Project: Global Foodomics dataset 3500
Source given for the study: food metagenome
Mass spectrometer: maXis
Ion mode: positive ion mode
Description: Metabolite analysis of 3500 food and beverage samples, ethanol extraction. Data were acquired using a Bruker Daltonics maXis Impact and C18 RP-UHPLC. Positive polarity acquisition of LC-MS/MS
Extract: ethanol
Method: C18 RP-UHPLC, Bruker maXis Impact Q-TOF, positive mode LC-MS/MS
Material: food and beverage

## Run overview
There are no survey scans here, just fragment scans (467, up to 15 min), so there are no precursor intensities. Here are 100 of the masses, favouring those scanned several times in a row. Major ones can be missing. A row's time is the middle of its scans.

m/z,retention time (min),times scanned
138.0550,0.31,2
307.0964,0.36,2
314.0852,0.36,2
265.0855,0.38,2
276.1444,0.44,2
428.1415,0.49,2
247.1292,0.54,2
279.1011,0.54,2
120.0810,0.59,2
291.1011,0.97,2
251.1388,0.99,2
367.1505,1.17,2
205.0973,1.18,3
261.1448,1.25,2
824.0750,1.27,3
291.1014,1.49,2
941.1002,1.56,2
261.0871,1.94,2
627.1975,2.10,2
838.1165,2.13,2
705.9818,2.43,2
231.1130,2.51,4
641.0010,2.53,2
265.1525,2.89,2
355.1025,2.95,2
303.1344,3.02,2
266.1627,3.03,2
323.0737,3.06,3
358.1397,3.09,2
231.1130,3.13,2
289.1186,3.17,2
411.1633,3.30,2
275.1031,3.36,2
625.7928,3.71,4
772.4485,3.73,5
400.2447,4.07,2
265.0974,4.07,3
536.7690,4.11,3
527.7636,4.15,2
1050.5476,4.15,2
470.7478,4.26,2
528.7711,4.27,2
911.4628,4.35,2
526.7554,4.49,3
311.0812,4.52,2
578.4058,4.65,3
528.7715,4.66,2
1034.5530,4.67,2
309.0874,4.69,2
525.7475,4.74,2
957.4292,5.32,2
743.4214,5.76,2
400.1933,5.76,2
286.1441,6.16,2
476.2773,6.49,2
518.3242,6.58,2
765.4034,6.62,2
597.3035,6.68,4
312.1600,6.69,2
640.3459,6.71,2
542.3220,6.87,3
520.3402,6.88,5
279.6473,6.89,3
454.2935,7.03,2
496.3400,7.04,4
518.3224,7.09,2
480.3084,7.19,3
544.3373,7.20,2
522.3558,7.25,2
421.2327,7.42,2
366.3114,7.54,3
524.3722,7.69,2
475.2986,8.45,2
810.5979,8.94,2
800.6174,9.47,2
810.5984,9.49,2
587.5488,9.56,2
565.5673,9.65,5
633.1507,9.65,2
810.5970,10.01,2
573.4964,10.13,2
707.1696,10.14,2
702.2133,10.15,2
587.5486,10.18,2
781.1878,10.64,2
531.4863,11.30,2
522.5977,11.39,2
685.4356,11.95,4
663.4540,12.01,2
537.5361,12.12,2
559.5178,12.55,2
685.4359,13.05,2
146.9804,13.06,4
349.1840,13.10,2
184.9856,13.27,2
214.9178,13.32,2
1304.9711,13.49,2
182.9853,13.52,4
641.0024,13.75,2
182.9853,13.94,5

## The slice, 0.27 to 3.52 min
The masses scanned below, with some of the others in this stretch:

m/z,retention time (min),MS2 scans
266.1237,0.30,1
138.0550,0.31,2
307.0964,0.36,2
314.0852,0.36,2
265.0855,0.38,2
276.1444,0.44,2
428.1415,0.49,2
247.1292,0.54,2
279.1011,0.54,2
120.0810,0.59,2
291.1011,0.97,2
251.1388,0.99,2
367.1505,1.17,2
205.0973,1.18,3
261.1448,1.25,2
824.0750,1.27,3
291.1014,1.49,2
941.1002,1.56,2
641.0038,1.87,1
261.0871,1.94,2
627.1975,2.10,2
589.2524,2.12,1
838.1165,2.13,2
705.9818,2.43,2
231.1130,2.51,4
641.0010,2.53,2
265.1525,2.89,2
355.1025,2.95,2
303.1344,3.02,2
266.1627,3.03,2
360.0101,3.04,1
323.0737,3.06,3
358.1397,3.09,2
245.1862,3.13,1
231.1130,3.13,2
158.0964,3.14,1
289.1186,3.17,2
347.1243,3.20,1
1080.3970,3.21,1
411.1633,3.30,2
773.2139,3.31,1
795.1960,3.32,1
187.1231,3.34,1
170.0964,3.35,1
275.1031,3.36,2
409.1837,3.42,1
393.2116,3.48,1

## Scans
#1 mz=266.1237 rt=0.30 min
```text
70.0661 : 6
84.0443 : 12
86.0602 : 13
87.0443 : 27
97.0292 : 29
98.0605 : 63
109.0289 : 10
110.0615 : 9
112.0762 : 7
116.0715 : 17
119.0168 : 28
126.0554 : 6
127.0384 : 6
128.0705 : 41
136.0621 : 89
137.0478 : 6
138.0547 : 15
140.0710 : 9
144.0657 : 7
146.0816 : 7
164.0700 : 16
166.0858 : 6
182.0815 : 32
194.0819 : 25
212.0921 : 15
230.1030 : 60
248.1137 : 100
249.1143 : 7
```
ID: Likely formula C10H19NO7 ([M+H]+, ion C10H20NO7+). Estimated probability 0.85.
Peak assignments:
  70.0661 = C4H8N+
  84.0443 = C4H6NO+
  86.0602 = C4H8NO+
  87.0443 = C4H7O2+
  97.0292 = C5H5O2+
  98.0605 = C5H8NO+
  109.0289 = C6H5O2+
  112.0762 = C6H10NO+
  116.0715 = C5H10NO2+
  126.0554 = C6H8NO2+
  127.0384 = C6H7O3+
  128.0705 = C6H10NO2+
  138.0547 = C7H8NO2+
  140.0710 = C7H10NO2+
  144.0657 = C6H10NO3+
  146.0816 = C6H12NO3+
  164.0700 = C9H10NO2+
  166.0858 = C9H12NO2+
  182.0815 = C9H12NO3+
  194.0819 = C10H12NO3+
  212.0921 = C10H14NO4+
  230.1030 = C10H16NO5+
  248.1137 = C10H18NO6+
Structure candidates for C10H19NO7 [M+H]+, most likely first:
  1-[(3-carboxypropyl)amino]-1-deoxy-fructofuranose, O=C(O)CCCNCC1(O)OC(CO)C(O)C1O (0.19)
  O=C(O)CCCNCC1(O)OCC(O)C(O)C1O (0.07)
  O=CC(NCCCC(=O)O)C(O)C(O)C(O)CO (in silico) (0.04)
  O=C(O)CCCNC1C(O)OC(CO)C(O)C1O (0.04)
  not listed (0.66)

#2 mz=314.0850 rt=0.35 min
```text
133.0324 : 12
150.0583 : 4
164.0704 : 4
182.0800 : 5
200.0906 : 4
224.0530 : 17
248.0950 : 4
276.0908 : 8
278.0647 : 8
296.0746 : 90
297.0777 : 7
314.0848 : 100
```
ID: Likely formula C11H17NO8 ([M+Na]+, ion C11H17NNaO8+). Another ion of the same compound would help confirm this. Estimated probability 0.84.
Peak assignments:
  164.0704 = C9H10NO2+
  224.0530 = C8H11NNaO5+
  296.0746 = C11H15NNaO7+
  314.0848 = precursor

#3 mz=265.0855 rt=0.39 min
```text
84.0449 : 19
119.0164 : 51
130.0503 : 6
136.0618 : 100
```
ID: The ion is C9H17N2O5S+.

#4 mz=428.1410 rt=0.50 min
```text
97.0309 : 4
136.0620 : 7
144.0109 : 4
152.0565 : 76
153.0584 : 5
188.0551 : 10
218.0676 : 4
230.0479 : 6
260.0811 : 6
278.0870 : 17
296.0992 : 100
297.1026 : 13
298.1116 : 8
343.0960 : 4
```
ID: Likely formula C16H21N5O9 ([M+H]+, ion C16H22N5O9+). Estimated probability 0.83. Class: Purine nucleosides.
Peak assignments:
  136.0620 = C5H6N5+
  188.0551 = C7H10NO5+
  218.0676 = C9H8N5O2+
  278.0870 = C10H16NO8+
  296.0992 = C11H14N5O5+

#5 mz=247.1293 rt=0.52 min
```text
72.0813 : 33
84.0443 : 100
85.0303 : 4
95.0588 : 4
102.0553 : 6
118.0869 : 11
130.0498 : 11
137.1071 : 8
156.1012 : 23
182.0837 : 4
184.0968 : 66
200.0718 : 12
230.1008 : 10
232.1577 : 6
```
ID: Tentatively gamma-glutamylvaline, CC(C)C(NC(=O)CCC(N)C(=O)O)C(=O)O (C10H18N2O5, [M+H]+). Estimated probability 0.54. Class: Carboxylic acids and derivatives.
Peak assignments:
  72.0813 = C4H10N+
  84.0443 = C4H6NO+
  102.0553 = C4H8NO2+
  118.0869 = C5H12NO2+
  130.0498 = C5H8NO3+
  137.1071 = C8H13N2+
  156.1012 = C8H14NO2+
  184.0968 = C9H14NO3+
Structure candidates for C10H18N2O5 [M+H]+, most likely first:
  gamma-glutamylvaline, CC(C)C(NC(=O)CCC(N)C(=O)O)C(=O)O (0.54)
  2-amino-5-[[(1S)-1-carboxybutyl]amino]-5-oxopentanoic acid, CCCC(NC(=O)CCC(N)C(=O)O)C(=O)O (0.04)
  H-glu-val-oh, CC(C)C(NC(=O)C(N)CCC(=O)O)C(=O)O (0.03)
  not listed (0.39)

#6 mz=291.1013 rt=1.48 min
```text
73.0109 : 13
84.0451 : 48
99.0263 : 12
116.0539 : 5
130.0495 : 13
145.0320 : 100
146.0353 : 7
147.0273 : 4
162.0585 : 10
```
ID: Tentatively CC=CSCC(NC(=O)CCC(N)C(=O)O)C(=O)O (C11H18N2O5S, [M+H]+). Estimated probability 0.64. Class: Carboxylic acids and derivatives.
Peak assignments:
  73.0109 = C3H5S+
  84.0451 = C4H6NO+
  99.0263 = C5H7S+
  116.0539 = C5H10NS+
  130.0495 = C5H8NO3+
  145.0320 = C6H9O2S+
  147.0273 = C9H7S+
  162.0585 = C6H12NO2S+
Structure candidates for C11H18N2O5S [M+H]+, most likely first:
  CC=CSCC(NC(=O)CCC(N)C(=O)O)C(=O)O (0.64)
  not listed (0.36)

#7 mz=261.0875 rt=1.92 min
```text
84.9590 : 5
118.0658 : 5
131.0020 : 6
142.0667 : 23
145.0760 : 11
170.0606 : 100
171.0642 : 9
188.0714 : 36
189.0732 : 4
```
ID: Tentatively O=C(O)C1Cc2c([nH]c3ccccc23)C(C(=O)O)N1 (C13H12N2O4, [M+H]+). Estimated probability 0.51.
Peak assignments:
  118.0658 = C8H8N+
  145.0760 = C9H9N2+
  170.0606 = C11H8NO+
  188.0714 = C11H10NO2+
Structure candidates for C13H12N2O4 [M+H]+, most likely first:
  O=C(O)C1Cc2c([nH]c3ccccc23)C(C(=O)O)N1 (0.51)
  not listed (0.49)

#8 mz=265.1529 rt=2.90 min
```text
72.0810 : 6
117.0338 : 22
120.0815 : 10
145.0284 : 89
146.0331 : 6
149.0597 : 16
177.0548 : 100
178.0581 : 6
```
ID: Low-mass fragments fit 72.0810 C4H10N+.

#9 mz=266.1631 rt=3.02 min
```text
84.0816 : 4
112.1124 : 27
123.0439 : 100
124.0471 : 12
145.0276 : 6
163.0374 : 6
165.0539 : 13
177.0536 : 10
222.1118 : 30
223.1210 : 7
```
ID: Low-mass fragments fit 112.1124 C7H14N+.

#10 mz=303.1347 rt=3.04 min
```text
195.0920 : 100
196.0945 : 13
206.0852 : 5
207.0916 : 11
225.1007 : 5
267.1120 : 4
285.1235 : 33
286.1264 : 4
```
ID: Tentatively Aspergillspin B, OCC(O)C(O)CC(O)c1nccc2c1[nH]c1ccccc12 (C16H18N2O4, [M+H]+). Estimated probability 0.63. Class: Harmala alkaloids.
Peak assignments:
  195.0920 = C13H11N2+
  207.0916 = C14H11N2+
  285.1235 = C16H17N2O3+
Structure candidates for C16H18N2O4 [M+H]+, most likely first:
  Aspergillspin B, OCC(O)C(O)CC(O)c1nccc2c1[nH]c1ccccc12 (0.63)
  not listed (0.37)

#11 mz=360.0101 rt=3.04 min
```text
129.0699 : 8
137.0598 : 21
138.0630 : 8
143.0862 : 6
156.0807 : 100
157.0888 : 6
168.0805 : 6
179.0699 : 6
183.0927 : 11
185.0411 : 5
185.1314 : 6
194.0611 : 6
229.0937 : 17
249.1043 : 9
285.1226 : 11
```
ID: Low-mass fragments fit 156.0807 C11H10N+, 143.0862 C11H11+, 129.0699 C10H9+.

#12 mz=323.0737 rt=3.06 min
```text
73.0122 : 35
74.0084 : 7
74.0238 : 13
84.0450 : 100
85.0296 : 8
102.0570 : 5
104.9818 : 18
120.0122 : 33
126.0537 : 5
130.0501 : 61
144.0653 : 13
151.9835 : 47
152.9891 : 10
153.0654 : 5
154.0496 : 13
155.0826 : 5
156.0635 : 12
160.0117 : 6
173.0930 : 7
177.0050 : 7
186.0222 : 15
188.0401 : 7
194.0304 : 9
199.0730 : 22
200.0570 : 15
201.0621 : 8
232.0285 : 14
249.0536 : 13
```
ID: Tentatively gamma-glutamyl-S-allylmercaptocysteine, C=CCSSCC(NC(=O)CCC(N)C(=O)O)C(=O)O (C11H18N2O5S2, [M+H]+). Estimated probability 0.68.
Peak assignments:
  74.0238 = C2H4NO2+
  84.0450 = C4H6NO+
  104.9818 = C2HO5+
  120.0122 = C3H6NO2S+
  130.0501 = C5H8NO3+
  144.0653 = C6H10NO3+
  151.9835 = C3H6NO2S2+
  153.0654 = C7H9N2O2+
  154.0496 = C7H8NO3+
  155.0826 = C7H11N2O2+
  173.0930 = C7H13N2O3+
  177.0050 = C6H9O2S2+
  186.0222 = C7H8NO3S+
  194.0304 = C6H12NO2S2+
  200.0570 = C9H14NS2+
  232.0285 = C8H10NO5S+
  249.0536 = C8H13N2O5S+
Structure candidates for C11H18N2O5S2 [M+H]+, most likely first:
  gamma-glutamyl-S-allylmercaptocysteine, C=CCSSCC(NC(=O)CCC(N)C(=O)O)C(=O)O (0.68)
  not listed (0.32)

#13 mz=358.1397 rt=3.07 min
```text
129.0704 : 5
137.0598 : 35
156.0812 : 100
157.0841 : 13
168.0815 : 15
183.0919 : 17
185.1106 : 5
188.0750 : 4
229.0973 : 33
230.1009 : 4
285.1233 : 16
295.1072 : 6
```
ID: Tentative composition C18H20N3O5+. Estimated probability 0.59.
Peak assignments:
  129.0704 = C10H9+
  137.0598 = C8H9O2+
  156.0812 = C11H10N+
  168.0815 = C12H10N+
  183.0919 = C12H11N2+
  229.0973 = C13H13N2O2+
  285.1233 = C16H17N2O3+
  295.1072 = C17H15N2O3+

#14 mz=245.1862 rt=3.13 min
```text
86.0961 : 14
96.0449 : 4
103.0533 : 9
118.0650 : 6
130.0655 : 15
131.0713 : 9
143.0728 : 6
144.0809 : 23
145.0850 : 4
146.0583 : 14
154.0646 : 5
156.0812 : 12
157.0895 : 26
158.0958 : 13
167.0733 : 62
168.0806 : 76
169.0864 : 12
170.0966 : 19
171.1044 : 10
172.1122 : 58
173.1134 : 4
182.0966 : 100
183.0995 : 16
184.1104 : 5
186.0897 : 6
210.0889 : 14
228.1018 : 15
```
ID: Likely formula C12H24N2O3 ([M+H]+, ion C12H25N2O3+). Some main peaks are unassigned, so the spectrum may be mixed.

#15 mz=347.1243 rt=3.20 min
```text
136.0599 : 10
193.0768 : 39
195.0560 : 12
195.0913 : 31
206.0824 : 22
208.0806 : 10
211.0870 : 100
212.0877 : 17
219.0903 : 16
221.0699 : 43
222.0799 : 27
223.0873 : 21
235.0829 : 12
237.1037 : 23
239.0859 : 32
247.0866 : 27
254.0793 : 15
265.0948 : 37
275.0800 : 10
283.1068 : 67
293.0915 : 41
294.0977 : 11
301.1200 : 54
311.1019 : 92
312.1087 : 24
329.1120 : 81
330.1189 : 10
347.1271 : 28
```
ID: Likely formula C17H18N2O6 ([M+H]+, ion C17H19N2O6+). Estimated probability 0.87.
Peak assignments:
  136.0599 = C4H10NO4+
  193.0768 = C13H9N2+
  195.0560 = C12H7N2O+
  195.0913 = C13H11N2+
  211.0870 = C13H11N2O+
  222.0799 = C14H10N2O+•
  223.0873 = C14H11N2O+
  247.0866 = C16H11N2O+
  254.0793 = C12H14O6+•
  265.0948 = C13H15NO5+•
  293.0915 = C17H13N2O3+
  311.1019 = C17H15N2O4+
  347.1271 = precursor
Structure candidates for C17H18N2O6 [M+H]+, most likely first:
  O=C(O)c1cc2c([nH]c3ccccc32)c(C(O)CC(O)C(O)CO)n1 (in silico) (0.18)
  not listed (0.82)

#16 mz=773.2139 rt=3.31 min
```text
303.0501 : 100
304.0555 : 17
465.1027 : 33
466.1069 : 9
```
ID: Tentatively CC1OC(OCC2OC(Oc3cc(O)c4c(=O)c(OC5OC(CO)C(O)C(O)C5O)c(-c5ccc(O)c(O)c5)oc4c3)C(O)C(O)C2O)C(O)C(O)C1O or a related isomer (C33H40O21, [M+H]+). Estimated probability 0.53. Class: Flavonoids.
Peak assignments:
  303.0501 = C15H11O7+
  465.1027 = C21H21O12+

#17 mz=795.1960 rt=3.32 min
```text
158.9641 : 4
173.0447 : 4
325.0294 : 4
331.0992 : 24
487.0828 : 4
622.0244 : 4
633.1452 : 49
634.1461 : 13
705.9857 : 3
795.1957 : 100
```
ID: Appears at about the same time as scan 16, and together they fit one molecule, C33H40O21, as [M+H]+ there and [M+Na]+ here. That would make the ion C33H40NaO21+.
Peak assignments:
  173.0447 = C7H9O5+
  331.0992 = C12H20NaO9+
  795.1957 = precursor
Structure candidates for C33H40O21 [M+Na]+, most likely first:
  quercetin 3-rutinoside-7-galactoside, CC1OC(OCC2OC(Oc3c(-c4ccc(O)c(O)c4)oc4cc(OC5OC(CO)C(O)C(O)C5O)cc(O)c4c3=O)C(O)C(O)C2O)C(O)C(O)C1O (0.15)
  CC1OC(Oc2cc(O)c3c(=O)c(OC4OC(CO)C(O)C(O)C4O)c(-c4ccc(O)c(O)c4)oc3c2)C(O)C(O)C1OC1OC(CO)C(O)C(O)C1O (0.06)
  not listed (0.79)

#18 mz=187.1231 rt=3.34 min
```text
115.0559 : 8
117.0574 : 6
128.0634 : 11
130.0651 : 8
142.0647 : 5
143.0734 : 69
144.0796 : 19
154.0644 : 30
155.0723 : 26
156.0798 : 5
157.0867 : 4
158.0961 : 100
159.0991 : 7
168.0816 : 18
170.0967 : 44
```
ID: Tentatively Tetrahydroharman, CC1NCCc2c1[nH]c1ccccc21 (C12H14N2, [M+H]+). Estimated probability 0.63.
Peak assignments:
  130.0651 = C9H8N+
  142.0647 = C10H8N+
  143.0734 = C10H9N+•
  155.0723 = C11H9N+•
  158.0961 = C11H12N+
  170.0967 = C12H12N+
Structure candidates for C12H14N2 [M+H]+, most likely first:
  Tetrahydroharman, CC1NCCc2c1[nH]c1ccccc21 (0.63)
  1-methyl-2,3,4,5-tetrahydro-1H-pyrido[4,3-b]indole, CC1NCCc2[nH]c3ccccc3c21 (0.06)
  not listed (0.31)

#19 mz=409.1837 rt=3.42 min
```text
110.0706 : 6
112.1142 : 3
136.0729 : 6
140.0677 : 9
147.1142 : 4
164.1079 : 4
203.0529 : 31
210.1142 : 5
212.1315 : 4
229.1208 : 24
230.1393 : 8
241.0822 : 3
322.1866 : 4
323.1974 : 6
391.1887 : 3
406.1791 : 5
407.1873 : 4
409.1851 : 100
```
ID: Tentative composition C19H30NaO8+. Estimated probability 0.79.
Peak assignments:
  203.0529 = C6H12NaO6+
  229.1208 = C13H18NaO2+
  409.1851 = precursor

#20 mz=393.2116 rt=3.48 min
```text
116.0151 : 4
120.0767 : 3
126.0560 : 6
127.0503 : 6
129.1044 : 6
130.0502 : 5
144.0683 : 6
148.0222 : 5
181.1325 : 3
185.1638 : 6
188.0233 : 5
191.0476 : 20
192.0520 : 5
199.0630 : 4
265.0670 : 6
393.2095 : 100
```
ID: Low-mass fragments fit 130.0502 C5H8NO3+, 127.0503 C5H7N2O2+.

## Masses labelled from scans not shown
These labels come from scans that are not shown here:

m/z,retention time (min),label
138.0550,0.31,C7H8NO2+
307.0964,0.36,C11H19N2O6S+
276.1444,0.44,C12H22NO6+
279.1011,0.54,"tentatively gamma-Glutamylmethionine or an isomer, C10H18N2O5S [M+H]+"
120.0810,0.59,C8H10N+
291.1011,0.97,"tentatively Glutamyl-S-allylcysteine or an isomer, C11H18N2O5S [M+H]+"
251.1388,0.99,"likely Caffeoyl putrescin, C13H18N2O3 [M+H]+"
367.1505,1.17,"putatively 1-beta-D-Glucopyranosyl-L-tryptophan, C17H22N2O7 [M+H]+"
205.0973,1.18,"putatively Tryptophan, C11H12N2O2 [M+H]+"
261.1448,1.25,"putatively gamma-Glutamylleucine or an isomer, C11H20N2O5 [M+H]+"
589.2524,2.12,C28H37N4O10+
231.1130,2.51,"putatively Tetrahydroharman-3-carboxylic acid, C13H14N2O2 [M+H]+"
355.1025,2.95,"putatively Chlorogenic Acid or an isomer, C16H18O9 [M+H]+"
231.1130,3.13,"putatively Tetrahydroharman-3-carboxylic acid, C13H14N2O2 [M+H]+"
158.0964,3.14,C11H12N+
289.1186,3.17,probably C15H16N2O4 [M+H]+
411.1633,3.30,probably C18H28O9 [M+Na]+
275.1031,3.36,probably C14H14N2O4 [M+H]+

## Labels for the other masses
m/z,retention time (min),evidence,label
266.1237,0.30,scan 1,probably C10H19NO7 [M+H]+
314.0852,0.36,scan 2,probably C11H17NO8 [M+Na]+
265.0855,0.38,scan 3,probably C9H17N2O5S+
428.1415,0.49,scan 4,probably C16H21N5O9 [M+H]+
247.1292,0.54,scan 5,"tentatively gamma-glutamylvaline, C10H18N2O5 [M+H]+"
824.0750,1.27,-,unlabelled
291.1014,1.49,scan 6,"tentatively CC=CSCC(NC(=O)CCC(N)C(=O)O)C(=O)O, C11H18N2O5S [M+H]+"
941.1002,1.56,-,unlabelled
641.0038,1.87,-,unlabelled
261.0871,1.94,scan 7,"tentatively O=C(O)C1Cc2c([nH]c3ccccc23)C(C(=O)O)N1, C13H12N2O4 [M+H]+"
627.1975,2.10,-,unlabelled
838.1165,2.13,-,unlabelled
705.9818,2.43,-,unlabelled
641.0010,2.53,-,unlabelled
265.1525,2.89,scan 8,unlabelled
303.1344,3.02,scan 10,"tentatively Aspergillspin B, C16H18N2O4 [M+H]+"
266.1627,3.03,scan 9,unlabelled
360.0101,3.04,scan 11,unlabelled
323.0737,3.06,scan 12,"tentatively gamma-glutamyl-S-allylmercaptocysteine, C11H18N2O5S2 [M+H]+"
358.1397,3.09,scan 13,tentatively C18H20N3O5+
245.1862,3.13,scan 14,probably C12H24N2O3 [M+H]+ (the spectrum may be mixed)
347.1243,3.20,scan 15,probably C17H18N2O6 [M+H]+
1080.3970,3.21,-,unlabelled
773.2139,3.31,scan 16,"tentatively CC1OC(OCC2OC(Oc3cc(O)c4c(=O)c(OC5OC(CO)C(O)C(O)C5O)c(-c5ccc(O)c(O)c5)oc4c3)C(O)C(O)C2O)C(O)C(O)C1O or an isomer, C33H40O21 [M+H]+"
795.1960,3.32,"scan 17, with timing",probably [M+Na]+ of the molecule that gives 773.2139 (C33H40O21)
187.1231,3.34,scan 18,"tentatively Tetrahydroharman, C12H14N2 [M+H]+"
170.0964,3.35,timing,probably [M+H-NH3]+ of the molecule that gives 187.1231 (tentatively Tetrahydroharman)
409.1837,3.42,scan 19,tentatively C19H30NaO8+
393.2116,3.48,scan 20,unlabelled

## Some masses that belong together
- At 3.31 min, 2 masses probably come from one molecule, tentatively CC1OC(OCC2OC(Oc3cc(O)c4c(=O)c(OC5OC(CO)C(O)C(O)C5O)c(-c5ccc(O)c(O)c5)oc4c3)C(O)C(O)C2O)C(O)C(O)C1O or an isomer (C33H40O21): 773.2139 [M+H]+ and 795.1960 [M+Na]+.
- At 3.34 min, 2 masses probably come from one molecule, tentatively Tetrahydroharman (C12H14N2): 187.1231 [M+H]+ and 170.0964 [M+H-NH3]+.